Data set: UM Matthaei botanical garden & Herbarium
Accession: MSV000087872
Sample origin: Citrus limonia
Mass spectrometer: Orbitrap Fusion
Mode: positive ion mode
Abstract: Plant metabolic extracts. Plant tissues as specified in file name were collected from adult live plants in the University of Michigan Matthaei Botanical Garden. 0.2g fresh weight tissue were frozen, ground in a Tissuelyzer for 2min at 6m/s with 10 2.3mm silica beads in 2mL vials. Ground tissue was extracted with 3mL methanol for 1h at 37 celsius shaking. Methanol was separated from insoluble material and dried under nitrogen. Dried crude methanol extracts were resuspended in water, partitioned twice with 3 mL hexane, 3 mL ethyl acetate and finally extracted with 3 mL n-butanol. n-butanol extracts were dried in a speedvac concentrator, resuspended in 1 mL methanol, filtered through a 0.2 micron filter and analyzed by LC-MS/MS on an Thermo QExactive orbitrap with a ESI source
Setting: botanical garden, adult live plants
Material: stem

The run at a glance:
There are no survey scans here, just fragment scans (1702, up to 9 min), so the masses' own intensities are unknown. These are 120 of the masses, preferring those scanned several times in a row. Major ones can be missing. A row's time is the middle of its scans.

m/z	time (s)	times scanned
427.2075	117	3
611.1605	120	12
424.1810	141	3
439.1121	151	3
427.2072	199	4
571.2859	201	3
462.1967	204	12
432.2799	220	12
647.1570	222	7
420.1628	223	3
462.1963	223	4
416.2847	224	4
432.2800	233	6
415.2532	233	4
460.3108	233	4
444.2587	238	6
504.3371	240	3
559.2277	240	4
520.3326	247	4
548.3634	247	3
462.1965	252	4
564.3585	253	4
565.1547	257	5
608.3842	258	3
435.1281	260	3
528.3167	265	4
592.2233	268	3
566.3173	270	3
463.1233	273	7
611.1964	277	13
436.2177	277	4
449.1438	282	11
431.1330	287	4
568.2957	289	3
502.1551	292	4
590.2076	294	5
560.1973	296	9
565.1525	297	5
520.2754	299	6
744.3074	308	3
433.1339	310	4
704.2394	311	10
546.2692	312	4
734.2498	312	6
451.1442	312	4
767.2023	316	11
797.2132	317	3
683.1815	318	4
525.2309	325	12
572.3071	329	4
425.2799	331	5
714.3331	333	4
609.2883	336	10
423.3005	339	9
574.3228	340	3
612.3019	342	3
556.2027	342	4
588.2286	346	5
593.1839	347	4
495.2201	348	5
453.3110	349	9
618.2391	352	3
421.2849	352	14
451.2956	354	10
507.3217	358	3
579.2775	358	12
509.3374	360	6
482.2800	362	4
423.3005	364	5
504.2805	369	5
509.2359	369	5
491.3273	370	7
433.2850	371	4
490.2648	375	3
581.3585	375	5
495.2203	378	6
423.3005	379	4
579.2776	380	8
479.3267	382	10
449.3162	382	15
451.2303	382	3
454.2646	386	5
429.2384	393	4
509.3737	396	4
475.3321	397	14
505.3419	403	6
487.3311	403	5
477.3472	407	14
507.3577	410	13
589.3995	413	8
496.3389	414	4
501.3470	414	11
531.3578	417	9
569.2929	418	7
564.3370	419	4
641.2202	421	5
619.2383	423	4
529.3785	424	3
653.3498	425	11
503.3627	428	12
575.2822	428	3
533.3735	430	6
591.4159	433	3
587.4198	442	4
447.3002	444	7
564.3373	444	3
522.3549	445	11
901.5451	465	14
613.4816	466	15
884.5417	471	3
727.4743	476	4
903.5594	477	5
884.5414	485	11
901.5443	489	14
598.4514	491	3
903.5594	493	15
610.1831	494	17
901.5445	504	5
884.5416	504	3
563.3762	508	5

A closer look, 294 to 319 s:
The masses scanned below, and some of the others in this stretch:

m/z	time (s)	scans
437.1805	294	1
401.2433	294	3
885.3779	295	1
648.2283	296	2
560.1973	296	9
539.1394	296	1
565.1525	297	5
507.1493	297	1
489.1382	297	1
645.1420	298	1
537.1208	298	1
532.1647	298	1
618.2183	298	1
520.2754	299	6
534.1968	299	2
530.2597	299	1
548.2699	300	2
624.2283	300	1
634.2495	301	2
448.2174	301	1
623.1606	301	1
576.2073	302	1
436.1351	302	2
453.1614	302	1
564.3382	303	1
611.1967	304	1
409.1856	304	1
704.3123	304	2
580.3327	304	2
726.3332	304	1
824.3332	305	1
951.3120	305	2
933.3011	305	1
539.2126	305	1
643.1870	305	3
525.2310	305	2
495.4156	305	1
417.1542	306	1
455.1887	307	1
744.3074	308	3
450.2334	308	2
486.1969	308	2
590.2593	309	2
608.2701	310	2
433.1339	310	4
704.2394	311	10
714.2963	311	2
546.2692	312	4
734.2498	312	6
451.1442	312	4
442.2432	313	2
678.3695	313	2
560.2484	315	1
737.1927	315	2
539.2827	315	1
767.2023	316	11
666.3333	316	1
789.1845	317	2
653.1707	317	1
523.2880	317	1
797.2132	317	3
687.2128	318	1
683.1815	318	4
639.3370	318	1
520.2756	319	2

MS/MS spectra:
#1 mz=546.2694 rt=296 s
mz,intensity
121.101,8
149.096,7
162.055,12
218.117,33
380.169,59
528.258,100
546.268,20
Ion C29H40NO9+, likely [M+H]+ of C29H39NO9; structure open.
Assigned peaks: 121.101 C9H13+; 149.096 C10H13O+; 162.055 C9H8NO2+; 218.117 C13H16NO2+; 380.169 C19H26NO7+; 528.258 C29H38NO8+ (loss of H2O); 546.268 precursor

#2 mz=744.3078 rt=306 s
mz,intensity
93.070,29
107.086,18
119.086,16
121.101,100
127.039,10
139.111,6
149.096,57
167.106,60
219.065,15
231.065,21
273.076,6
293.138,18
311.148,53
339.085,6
Ion C34H50NO17+, likely [M+NH4]+ of C34H46O17; structure open.
Assigned peaks: 93.070 C7H9+; 107.086 C8H11+; 119.086 C9H11+; 121.101 C9H13+; 127.039 C6H7O3+; 139.111 C9H15O+; 149.096 C10H13O+; 167.106 C10H15O2+; 219.065 C12H11O4+; 231.065 C13H11O4+; 273.076 C15H13O5+; 311.148 C16H23O6+

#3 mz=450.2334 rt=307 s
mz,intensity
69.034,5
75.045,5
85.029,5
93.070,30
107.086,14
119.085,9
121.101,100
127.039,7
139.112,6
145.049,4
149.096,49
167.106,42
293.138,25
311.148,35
Ion C20H36NO10+, likely [M+NH4]+ of C20H32O10; structure open.
Assigned peaks: 69.034 C4H5O+; 75.045 C3H7O2+; 85.029 C4H5O2+; 93.070 C7H9+; 107.086 C8H11+; 119.085 C9H11+; 121.101 C9H13+; 127.039 C6H7O3+; 139.112 C9H15O+; 145.049 C6H9O4+; 149.096 C10H13O+; 167.106 C10H15O2+
Chance of each structure for C20H32O10 [M+NH4]+: 21% C=CC(C)(O)CCC=C(C)C(=O)OCC1OC(OC(C)(C)C(=O)O)C(O)C(O)C1O; 79% none of these

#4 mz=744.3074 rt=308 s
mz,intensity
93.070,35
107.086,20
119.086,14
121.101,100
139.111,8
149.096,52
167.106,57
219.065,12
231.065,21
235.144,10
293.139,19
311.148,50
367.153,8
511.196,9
Ion C34H50NO17+, likely [M+NH4]+ of C34H46O17; structure open.
Assigned peaks: 93.070 C7H9+; 107.086 C8H11+; 119.086 C9H11+; 121.101 C9H13+; 139.111 C9H15O+; 149.096 C10H13O+; 167.106 C10H15O2+; 219.065 C12H11O4+; 231.065 C13H11O4+; 293.139 C16H21O5+; 311.148 C16H23O6+

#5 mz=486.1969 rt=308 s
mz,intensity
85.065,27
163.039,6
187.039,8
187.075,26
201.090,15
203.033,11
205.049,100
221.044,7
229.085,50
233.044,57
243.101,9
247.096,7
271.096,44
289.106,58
Ion C22H32NO11+, likely [M+NH4]+ of C22H28O11; structure open.
Assigned peaks: 85.065 C5H9O+; 163.039 C9H7O3+; 187.039 C11H7O3+; 187.075 C12H11O2+; 201.090 C13H13O2+; 203.033 C11H7O4+; 205.049 C11H9O4+; 221.044 C11H9O5+; 229.085 C14H13O3+; 233.044 C12H9O5+; 243.101 C15H15O3+; 247.096 C14H15O4+; 289.106 C16H17O5+

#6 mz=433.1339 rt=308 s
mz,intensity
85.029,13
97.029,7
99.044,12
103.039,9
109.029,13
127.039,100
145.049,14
Ion formula C18H25O12+; adduct and structure open. Likely class: Saccharolipids. Possibly formed in the source.
Assigned peaks: 85.029 C4H5O2+; 97.029 C5H5O2+; 99.044 C5H7O2+; 103.039 C4H7O3+; 109.029 C6H5O2+; 127.039 C6H7O3+; 145.049 C6H9O4+

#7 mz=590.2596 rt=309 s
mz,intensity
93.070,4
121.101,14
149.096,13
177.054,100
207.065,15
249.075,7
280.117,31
Ion formula C30H40NO11+; adduct and structure open.
Assigned peaks: 93.070 C7H9+; 121.101 C9H13+; 149.096 C10H13O+; 177.054 C10H9O3+; 207.065 C11H11O4+; 249.075 C13H13O5+; 280.117 C14H18NO5+

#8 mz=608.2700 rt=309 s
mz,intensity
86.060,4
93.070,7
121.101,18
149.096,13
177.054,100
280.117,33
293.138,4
Tentative composition C30H42NO12+. This ion alone may not settle the call.
Assigned peaks: 86.060 C4H8NO+; 93.070 C7H9+; 121.101 C9H13+; 149.096 C10H13O+; 177.054 C10H9O3+; 280.117 C14H18NO5+; 293.138 C16H21O5+

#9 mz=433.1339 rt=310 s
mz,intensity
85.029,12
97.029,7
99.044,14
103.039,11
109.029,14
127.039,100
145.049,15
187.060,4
Ion formula C18H25O12+; adduct and structure open. Possibly formed in the source.
Assigned peaks: 85.029 C4H5O2+; 97.029 C5H5O2+; 99.044 C5H7O2+; 103.039 C4H7O3+; 109.029 C6H5O2+; 127.039 C6H7O3+; 145.049 C6H9O4+; 187.060 C8H11O5+

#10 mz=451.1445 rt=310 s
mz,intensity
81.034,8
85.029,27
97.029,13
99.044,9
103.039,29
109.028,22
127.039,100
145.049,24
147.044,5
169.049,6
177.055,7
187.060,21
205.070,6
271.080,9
Ion formula C18H27O13+; adduct and structure open.
Assigned peaks: 81.034 C5H5O+; 85.029 C4H5O2+; 97.029 C5H5O2+; 99.044 C5H7O2+; 103.039 C4H7O3+; 109.028 C6H5O2+; 127.039 C6H7O3+; 145.049 C6H9O4+; 147.044 C9H7O2+; 169.049 C8H9O4+; 177.055 C10H9O3+; 187.060 C8H11O5+; 205.070 C8H13O6+

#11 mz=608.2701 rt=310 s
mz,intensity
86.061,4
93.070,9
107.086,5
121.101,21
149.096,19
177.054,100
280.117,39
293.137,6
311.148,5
Tentative composition C30H42NO12+. This ion alone may not settle the call.
Assigned peaks: 86.061 C4H8NO+; 93.070 C7H9+; 107.086 C8H11+; 121.101 C9H13+; 149.096 C10H13O+; 177.054 C10H9O3+; 280.117 C14H18NO5+

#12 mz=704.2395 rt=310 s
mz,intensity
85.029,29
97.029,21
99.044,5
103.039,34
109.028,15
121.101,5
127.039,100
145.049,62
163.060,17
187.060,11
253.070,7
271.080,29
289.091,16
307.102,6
Ion C30H42NO18+, likely [M+NH4]+ of C30H38O18; structure open.
Assigned peaks: 85.029 C4H5O2+; 97.029 C5H5O2+; 99.044 C5H7O2+; 103.039 C4H7O3+; 109.028 C6H5O2+; 121.101 C9H13+; 127.039 C6H7O3+; 145.049 C6H9O4+; 163.060 C6H11O5+; 187.060 C8H11O5+; 289.091 C12H17O8+; 307.102 C12H19O9+

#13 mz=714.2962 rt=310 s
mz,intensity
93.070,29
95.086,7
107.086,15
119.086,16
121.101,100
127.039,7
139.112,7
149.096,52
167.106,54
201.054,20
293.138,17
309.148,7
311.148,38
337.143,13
Ion C33H48NO16+, likely [M+NH4]+ of C33H44O16; structure open.
Assigned peaks: 93.070 C7H9+; 95.086 C7H11+; 107.086 C8H11+; 119.086 C9H11+; 121.101 C9H13+; 127.039 C6H7O3+; 139.112 C9H15O+; 149.096 C10H13O+; 167.106 C10H15O2+; 201.054 C12H9O3+; 309.148 C20H21O3+; 311.148 C16H23O6+; 337.143 C21H21O4+

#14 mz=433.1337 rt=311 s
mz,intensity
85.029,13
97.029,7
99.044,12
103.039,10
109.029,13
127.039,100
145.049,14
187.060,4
Ion formula C18H25O12+; adduct and structure open. Likely class: Saccharolipids. Possibly formed in the source.
Assigned peaks: 85.029 C4H5O2+; 97.029 C5H5O2+; 99.044 C5H7O2+; 103.039 C4H7O3+; 109.029 C6H5O2+; 127.039 C6H7O3+; 145.049 C6H9O4+; 187.060 C8H11O5+

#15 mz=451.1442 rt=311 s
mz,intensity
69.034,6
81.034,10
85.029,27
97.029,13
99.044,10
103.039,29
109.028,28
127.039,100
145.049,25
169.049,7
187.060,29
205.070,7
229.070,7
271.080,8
Ion formula C18H27O13+; adduct and structure open.
Assigned peaks: 69.034 C4H5O+; 81.034 C5H5O+; 85.029 C4H5O2+; 97.029 C5H5O2+; 99.044 C5H7O2+; 103.039 C4H7O3+; 109.028 C6H5O2+; 127.039 C6H7O3+; 145.049 C6H9O4+; 169.049 C8H9O4+; 187.060 C8H11O5+; 205.070 C8H13O6+; 229.070 C10H13O6+

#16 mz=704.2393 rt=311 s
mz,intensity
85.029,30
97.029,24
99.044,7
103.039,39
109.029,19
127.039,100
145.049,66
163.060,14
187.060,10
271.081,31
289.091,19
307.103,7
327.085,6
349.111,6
Ion C30H42NO18+, likely [M+NH4]+ of C30H38O18; structure open.
Assigned peaks: 85.029 C4H5O2+; 97.029 C5H5O2+; 99.044 C5H7O2+; 103.039 C4H7O3+; 109.029 C6H5O2+; 127.039 C6H7O3+; 145.049 C6H9O4+; 163.060 C6H11O5+; 187.060 C8H11O5+; 271.081 C12H15O7+; 307.103 C12H19O9+

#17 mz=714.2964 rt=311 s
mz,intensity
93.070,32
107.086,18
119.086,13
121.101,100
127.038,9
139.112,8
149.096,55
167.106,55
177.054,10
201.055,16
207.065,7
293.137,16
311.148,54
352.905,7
Ion C33H48NO16+, likely [M+NH4]+ of C33H44O16; structure open. Likely class: Saccharolipids.
Assigned peaks: 93.070 C7H9+; 107.086 C8H11+; 119.086 C9H11+; 121.101 C9H13+; 127.038 C6H7O3+; 139.112 C9H15O+; 149.096 C10H13O+; 167.106 C10H15O2+; 177.054 C10H9O3+; 201.055 C12H9O3+; 207.065 C11H11O4+

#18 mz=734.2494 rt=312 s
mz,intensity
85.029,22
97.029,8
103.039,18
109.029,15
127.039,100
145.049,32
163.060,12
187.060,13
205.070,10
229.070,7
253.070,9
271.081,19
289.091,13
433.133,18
Ion C31H44NO19+, likely [M+NH4]+ of C31H40O19; structure open.
Assigned peaks: 85.029 C4H5O2+; 97.029 C5H5O2+; 103.039 C4H7O3+; 109.029 C6H5O2+; 127.039 C6H7O3+; 145.049 C6H9O4+; 163.060 C6H11O5+; 187.060 C8H11O5+; 205.070 C8H13O6+; 271.081 C12H15O7+; 289.091 C12H17O8+; 433.133 C18H25O12+

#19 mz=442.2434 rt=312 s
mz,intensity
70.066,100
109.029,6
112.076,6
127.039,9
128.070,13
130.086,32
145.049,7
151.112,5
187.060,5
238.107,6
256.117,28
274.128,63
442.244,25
Tentative composition C22H36NO8+.
Assigned peaks: 70.066 C4H8N+; 109.029 C6H5O2+; 112.076 C6H10NO+; 127.039 C6H7O3+; 128.070 C6H10NO2+; 130.086 C6H12NO2+; 145.049 C6H9O4+; 151.112 C10H15O+; 187.060 C8H11O5+; 238.107 C12H16NO4+; 256.117 C12H18NO5+; 274.128 C12H20NO6+; 442.244 precursor

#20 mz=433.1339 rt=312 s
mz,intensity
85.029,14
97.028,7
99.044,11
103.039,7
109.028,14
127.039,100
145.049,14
Ion formula C18H25O12+; adduct and structure open. Likely class: Saccharolipids. Possibly formed in the source.
Assigned peaks: 85.029 C4H5O2+; 97.028 C5H5O2+; 99.044 C5H7O2+; 103.039 C4H7O3+; 109.028 C6H5O2+; 127.039 C6H7O3+; 145.049 C6H9O4+

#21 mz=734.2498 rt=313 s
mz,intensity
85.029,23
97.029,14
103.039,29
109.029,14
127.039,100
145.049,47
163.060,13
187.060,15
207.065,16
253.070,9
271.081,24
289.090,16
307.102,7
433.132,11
Ion C31H44NO19+, likely [M+NH4]+ of C31H40O19; structure open.
Assigned peaks: 85.029 C4H5O2+; 97.029 C5H5O2+; 103.039 C4H7O3+; 109.029 C6H5O2+; 127.039 C6H7O3+; 145.049 C6H9O4+; 163.060 C6H11O5+; 187.060 C8H11O5+; 207.065 C11H11O4+; 253.070 C12H13O6+; 271.081 C12H15O7+; 307.102 C12H19O9+

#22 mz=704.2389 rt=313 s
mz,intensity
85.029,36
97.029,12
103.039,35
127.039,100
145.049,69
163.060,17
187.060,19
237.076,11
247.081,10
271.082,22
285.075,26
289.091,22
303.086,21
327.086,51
Ion C30H42NO18+, likely [M+NH4]+ of C30H38O18; structure open. Likely class: Saccharolipids.
Assigned peaks: 85.029 C4H5O2+; 97.029 C5H5O2+; 103.039 C4H7O3+; 127.039 C6H7O3+; 145.049 C6H9O4+; 163.060 C6H11O5+; 187.060 C8H11O5+; 237.076 C12H13O5+; 247.081 C10H15O7+; 271.082 C12H15O7+; 285.075 C16H13O5+; 303.086 C16H15O6+; 327.086 C18H15O6+

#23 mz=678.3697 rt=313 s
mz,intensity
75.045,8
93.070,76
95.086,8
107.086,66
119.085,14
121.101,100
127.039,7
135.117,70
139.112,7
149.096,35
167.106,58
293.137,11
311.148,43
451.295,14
Ion C32H56NO14+, likely [M+NH4]+ of C32H52O14; structure open.
Assigned peaks: 75.045 C3H7O2+; 93.070 C7H9+; 95.086 C7H11+; 107.086 C8H11+; 119.085 C9H11+; 121.101 C9H13+; 127.039 C6H7O3+; 135.117 C10H15+; 139.112 C9H15O+; 149.096 C10H13O+; 167.106 C10H15O2+; 311.148 C16H23O6+

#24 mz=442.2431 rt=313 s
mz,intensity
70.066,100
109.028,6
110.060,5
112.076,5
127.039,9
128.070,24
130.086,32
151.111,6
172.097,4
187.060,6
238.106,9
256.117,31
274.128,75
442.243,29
Tentative composition C22H36NO8+.
Assigned peaks: 70.066 C4H8N+; 109.028 C6H5O2+; 110.060 C6H8NO+; 112.076 C6H10NO+; 127.039 C6H7O3+; 128.070 C6H10NO2+; 130.086 C6H12NO2+; 151.111 C10H15O+; 172.097 C8H14NO3+; 187.060 C8H11O5+; 274.128 C12H20NO6+; 442.243 precursor

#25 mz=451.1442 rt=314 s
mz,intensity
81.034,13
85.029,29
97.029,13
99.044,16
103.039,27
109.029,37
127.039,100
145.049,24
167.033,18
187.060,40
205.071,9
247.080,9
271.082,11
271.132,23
Ion formula C18H27O13+; adduct and structure open.
Assigned peaks: 81.034 C5H5O+; 85.029 C4H5O2+; 97.029 C5H5O2+; 99.044 C5H7O2+; 103.039 C4H7O3+; 109.029 C6H5O2+; 127.039 C6H7O3+; 145.049 C6H9O4+; 167.033 C8H7O4+; 187.060 C8H11O5+; 205.071 C8H13O6+; 271.082 C12H15O7+

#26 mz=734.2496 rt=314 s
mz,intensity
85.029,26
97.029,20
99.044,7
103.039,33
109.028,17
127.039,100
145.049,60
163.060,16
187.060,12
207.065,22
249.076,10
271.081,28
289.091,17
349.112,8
Ion C31H44NO19+, likely [M+NH4]+ of C31H40O19; structure open.
Assigned peaks: 85.029 C4H5O2+; 97.029 C5H5O2+; 99.044 C5H7O2+; 103.039 C4H7O3+; 109.028 C6H5O2+; 127.039 C6H7O3+; 145.049 C6H9O4+; 163.060 C6H11O5+; 187.060 C8H11O5+; 207.065 C11H11O4+; 249.076 C13H13O5+; 271.081 C12H15O7+; 289.091 C12H17O8+

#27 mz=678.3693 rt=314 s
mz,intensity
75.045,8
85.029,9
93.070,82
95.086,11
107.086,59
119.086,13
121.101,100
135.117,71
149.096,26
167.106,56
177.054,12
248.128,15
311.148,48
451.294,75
Ion formula C32H56NO14+; adduct and structure open.
Assigned peaks: 75.045 C3H7O2+; 85.029 C4H5O2+; 93.070 C7H9+; 95.086 C7H11+; 107.086 C8H11+; 119.086 C9H11+; 121.101 C9H13+; 135.117 C10H15+; 149.096 C10H13O+; 167.106 C10H15O2+; 177.054 C10H9O3+; 248.128 C14H18NO3+; 311.148 C16H23O6+; 451.294 C25H41NO6+•

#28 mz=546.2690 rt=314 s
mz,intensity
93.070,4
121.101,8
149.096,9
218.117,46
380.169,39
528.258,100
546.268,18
Ion C29H40NO9+, likely [M+H]+ of C29H39NO9; structure open.
Assigned peaks: 93.070 C7H9+; 121.101 C9H13+; 149.096 C10H13O+; 218.117 C13H16NO2+; 380.169 C19H26NO7+; 528.258 C29H38NO8+ (loss of H2O); 546.268 precursor

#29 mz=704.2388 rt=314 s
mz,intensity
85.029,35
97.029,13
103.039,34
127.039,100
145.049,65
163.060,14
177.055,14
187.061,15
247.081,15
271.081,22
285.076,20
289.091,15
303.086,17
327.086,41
Ion C30H42NO18+, likely [M+NH4]+ of C30H38O18; structure open.
Assigned peaks: 85.029 C4H5O2+; 97.029 C5H5O2+; 103.039 C4H7O3+; 127.039 C6H7O3+; 145.049 C6H9O4+; 163.060 C6H11O5+; 177.055 C10H9O3+; 187.061 C8H11O5+; 247.081 C10H15O7+; 271.081 C12H15O7+; 285.076 C16H13O5+; 289.091 C12H17O8+; 303.086 C16H15O6+; 327.086 C18H15O6+

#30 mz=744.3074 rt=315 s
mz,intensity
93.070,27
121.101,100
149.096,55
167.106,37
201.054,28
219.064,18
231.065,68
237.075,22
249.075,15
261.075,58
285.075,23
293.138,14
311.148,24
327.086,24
Ion C34H50NO17+, likely [M+NH4]+ of C34H46O17; structure open.
Assigned peaks: 93.070 C7H9+; 121.101 C9H13+; 149.096 C10H13O+; 167.106 C10H15O2+; 201.054 C12H9O3+; 231.065 C13H11O4+; 237.075 C12H13O5+; 249.075 C13H13O5+; 261.075 C14H13O5+; 293.138 C16H21O5+; 311.148 C16H23O6+; 327.086 C18H15O6+

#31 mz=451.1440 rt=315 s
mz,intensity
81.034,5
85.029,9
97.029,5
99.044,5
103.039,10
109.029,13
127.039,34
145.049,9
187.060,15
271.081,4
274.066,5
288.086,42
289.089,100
Ion formula C18H27O13+; adduct and structure open. This scan alone may not settle the call.

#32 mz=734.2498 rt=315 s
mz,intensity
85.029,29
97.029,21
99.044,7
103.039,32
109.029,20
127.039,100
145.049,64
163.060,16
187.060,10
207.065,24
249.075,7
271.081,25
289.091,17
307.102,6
Ion C31H44NO19+, likely [M+NH4]+ of C31H40O19; structure open.
Assigned peaks: 85.029 C4H5O2+; 97.029 C5H5O2+; 99.044 C5H7O2+; 103.039 C4H7O3+; 109.029 C6H5O2+; 127.039 C6H7O3+; 145.049 C6H9O4+; 163.060 C6H11O5+; 187.060 C8H11O5+; 207.065 C11H11O4+; 249.075 C13H13O5+; 271.081 C12H15O7+; 289.091 C12H17O8+; 307.102 C12H19O9+

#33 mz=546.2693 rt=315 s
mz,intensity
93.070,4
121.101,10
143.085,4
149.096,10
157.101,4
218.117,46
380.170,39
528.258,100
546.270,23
Ion formula C29H40NO9+; adduct and structure open.
Assigned peaks: 93.070 C7H9+; 121.101 C9H13+; 143.085 C11H11+; 149.096 C10H13O+; 157.101 C12H13+; 218.117 C13H16NO2+; 380.170 C19H26NO7+; 528.258 C29H38NO8+ (loss of H2O); 546.270 precursor

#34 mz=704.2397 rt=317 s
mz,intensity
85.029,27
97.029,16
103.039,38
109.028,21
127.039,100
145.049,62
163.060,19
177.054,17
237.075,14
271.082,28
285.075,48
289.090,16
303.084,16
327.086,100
Ion C30H42NO18+, likely [M+NH4]+ of C30H38O18; structure open.
Assigned peaks: 85.029 C4H5O2+; 97.029 C5H5O2+; 103.039 C4H7O3+; 109.028 C6H5O2+; 127.039 C6H7O3+; 145.049 C6H9O4+; 163.060 C6H11O5+; 177.054 C10H9O3+; 271.082 C12H15O7+; 285.075 C16H13O5+; 327.086 C18H15O6+

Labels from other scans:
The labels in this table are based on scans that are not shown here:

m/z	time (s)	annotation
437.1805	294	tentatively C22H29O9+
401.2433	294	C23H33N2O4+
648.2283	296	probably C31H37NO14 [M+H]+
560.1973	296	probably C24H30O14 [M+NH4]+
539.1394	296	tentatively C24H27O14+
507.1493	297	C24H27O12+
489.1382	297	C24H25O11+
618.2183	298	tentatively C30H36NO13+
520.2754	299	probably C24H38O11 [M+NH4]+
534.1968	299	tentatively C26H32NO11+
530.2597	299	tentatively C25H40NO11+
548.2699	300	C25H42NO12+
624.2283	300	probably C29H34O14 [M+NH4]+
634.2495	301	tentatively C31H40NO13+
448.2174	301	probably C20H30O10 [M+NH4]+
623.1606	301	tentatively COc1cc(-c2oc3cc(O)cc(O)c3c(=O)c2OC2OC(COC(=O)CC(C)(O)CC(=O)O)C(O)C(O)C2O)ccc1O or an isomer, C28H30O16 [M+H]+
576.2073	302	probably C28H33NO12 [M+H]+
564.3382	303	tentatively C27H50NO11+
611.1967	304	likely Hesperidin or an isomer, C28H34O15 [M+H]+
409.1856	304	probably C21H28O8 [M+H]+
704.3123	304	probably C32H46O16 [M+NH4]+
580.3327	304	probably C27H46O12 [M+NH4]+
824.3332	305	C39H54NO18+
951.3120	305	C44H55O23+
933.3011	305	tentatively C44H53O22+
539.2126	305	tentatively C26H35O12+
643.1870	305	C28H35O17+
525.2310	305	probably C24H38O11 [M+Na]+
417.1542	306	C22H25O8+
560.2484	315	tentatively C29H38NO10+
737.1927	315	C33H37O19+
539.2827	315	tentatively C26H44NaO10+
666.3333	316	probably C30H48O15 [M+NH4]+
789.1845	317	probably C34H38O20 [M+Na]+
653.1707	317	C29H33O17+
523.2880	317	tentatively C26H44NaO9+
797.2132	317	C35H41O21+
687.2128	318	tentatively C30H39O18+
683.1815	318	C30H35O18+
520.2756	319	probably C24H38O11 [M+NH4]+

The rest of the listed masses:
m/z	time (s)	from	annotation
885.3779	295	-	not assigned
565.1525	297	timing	probably [M+Na]+ of the molecule that gives 560.1973 (C24H30O14)
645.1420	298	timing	probably [M+Na]+ of the molecule that gives 623.1606 (C28H30O16)
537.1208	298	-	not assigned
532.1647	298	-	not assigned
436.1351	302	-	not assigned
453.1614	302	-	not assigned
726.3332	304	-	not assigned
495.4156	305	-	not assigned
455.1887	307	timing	probably [M+Na]+ of the molecule that gives 450.2334 (C20H32O10)
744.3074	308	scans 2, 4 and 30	probably C34H46O17 [M+NH4]+
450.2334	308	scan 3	probably C20H32O10 [M+NH4]+
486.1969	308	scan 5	probably C22H28O11 [M+NH4]+
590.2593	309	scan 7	C30H40NO11+
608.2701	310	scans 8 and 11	tentatively C30H42NO12+
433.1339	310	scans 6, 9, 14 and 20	C18H25O12+
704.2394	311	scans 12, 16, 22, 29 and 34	probably C30H38O18 [M+NH4]+
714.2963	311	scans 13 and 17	probably C33H44O16 [M+NH4]+
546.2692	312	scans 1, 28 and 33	probably C29H39NO9 [M+H]+
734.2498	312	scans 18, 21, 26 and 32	probably C31H40O19 [M+NH4]+
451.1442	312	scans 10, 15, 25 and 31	C18H27O13+
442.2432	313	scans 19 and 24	tentatively C22H36NO8+
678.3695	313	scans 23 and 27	probably C32H52O14 [M+NH4]+
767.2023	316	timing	probably [M+H]+ of the molecule that gives 789.1845 (C34H38O20)
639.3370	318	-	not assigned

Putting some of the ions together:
- At 296 s, 2 masses probably come from one molecule, C24H30O14: 560.1973 [M+NH4]+ and 565.1525 [M+Na]+.
- At 301 s, 2 masses probably come from one molecule, tentatively COc1cc(-c2oc3cc(O)cc(O)c3c(=O)c2OC2OC(COC(=O)CC(C)(O)CC(=O)O)C(O)C(O)C2O)ccc1O or an isomer (C28H30O16): 623.1606 [M+H]+ and 645.1420 [M+Na]+.
- At 308 s, 2 masses probably come from one molecule, C20H32O10: 450.2334 [M+NH4]+ and 455.1887 [M+Na]+.
- At 317 s, 2 masses probably come from one molecule, C34H38O20: 789.1845 [M+Na]+ and 767.2023 [M+H]+.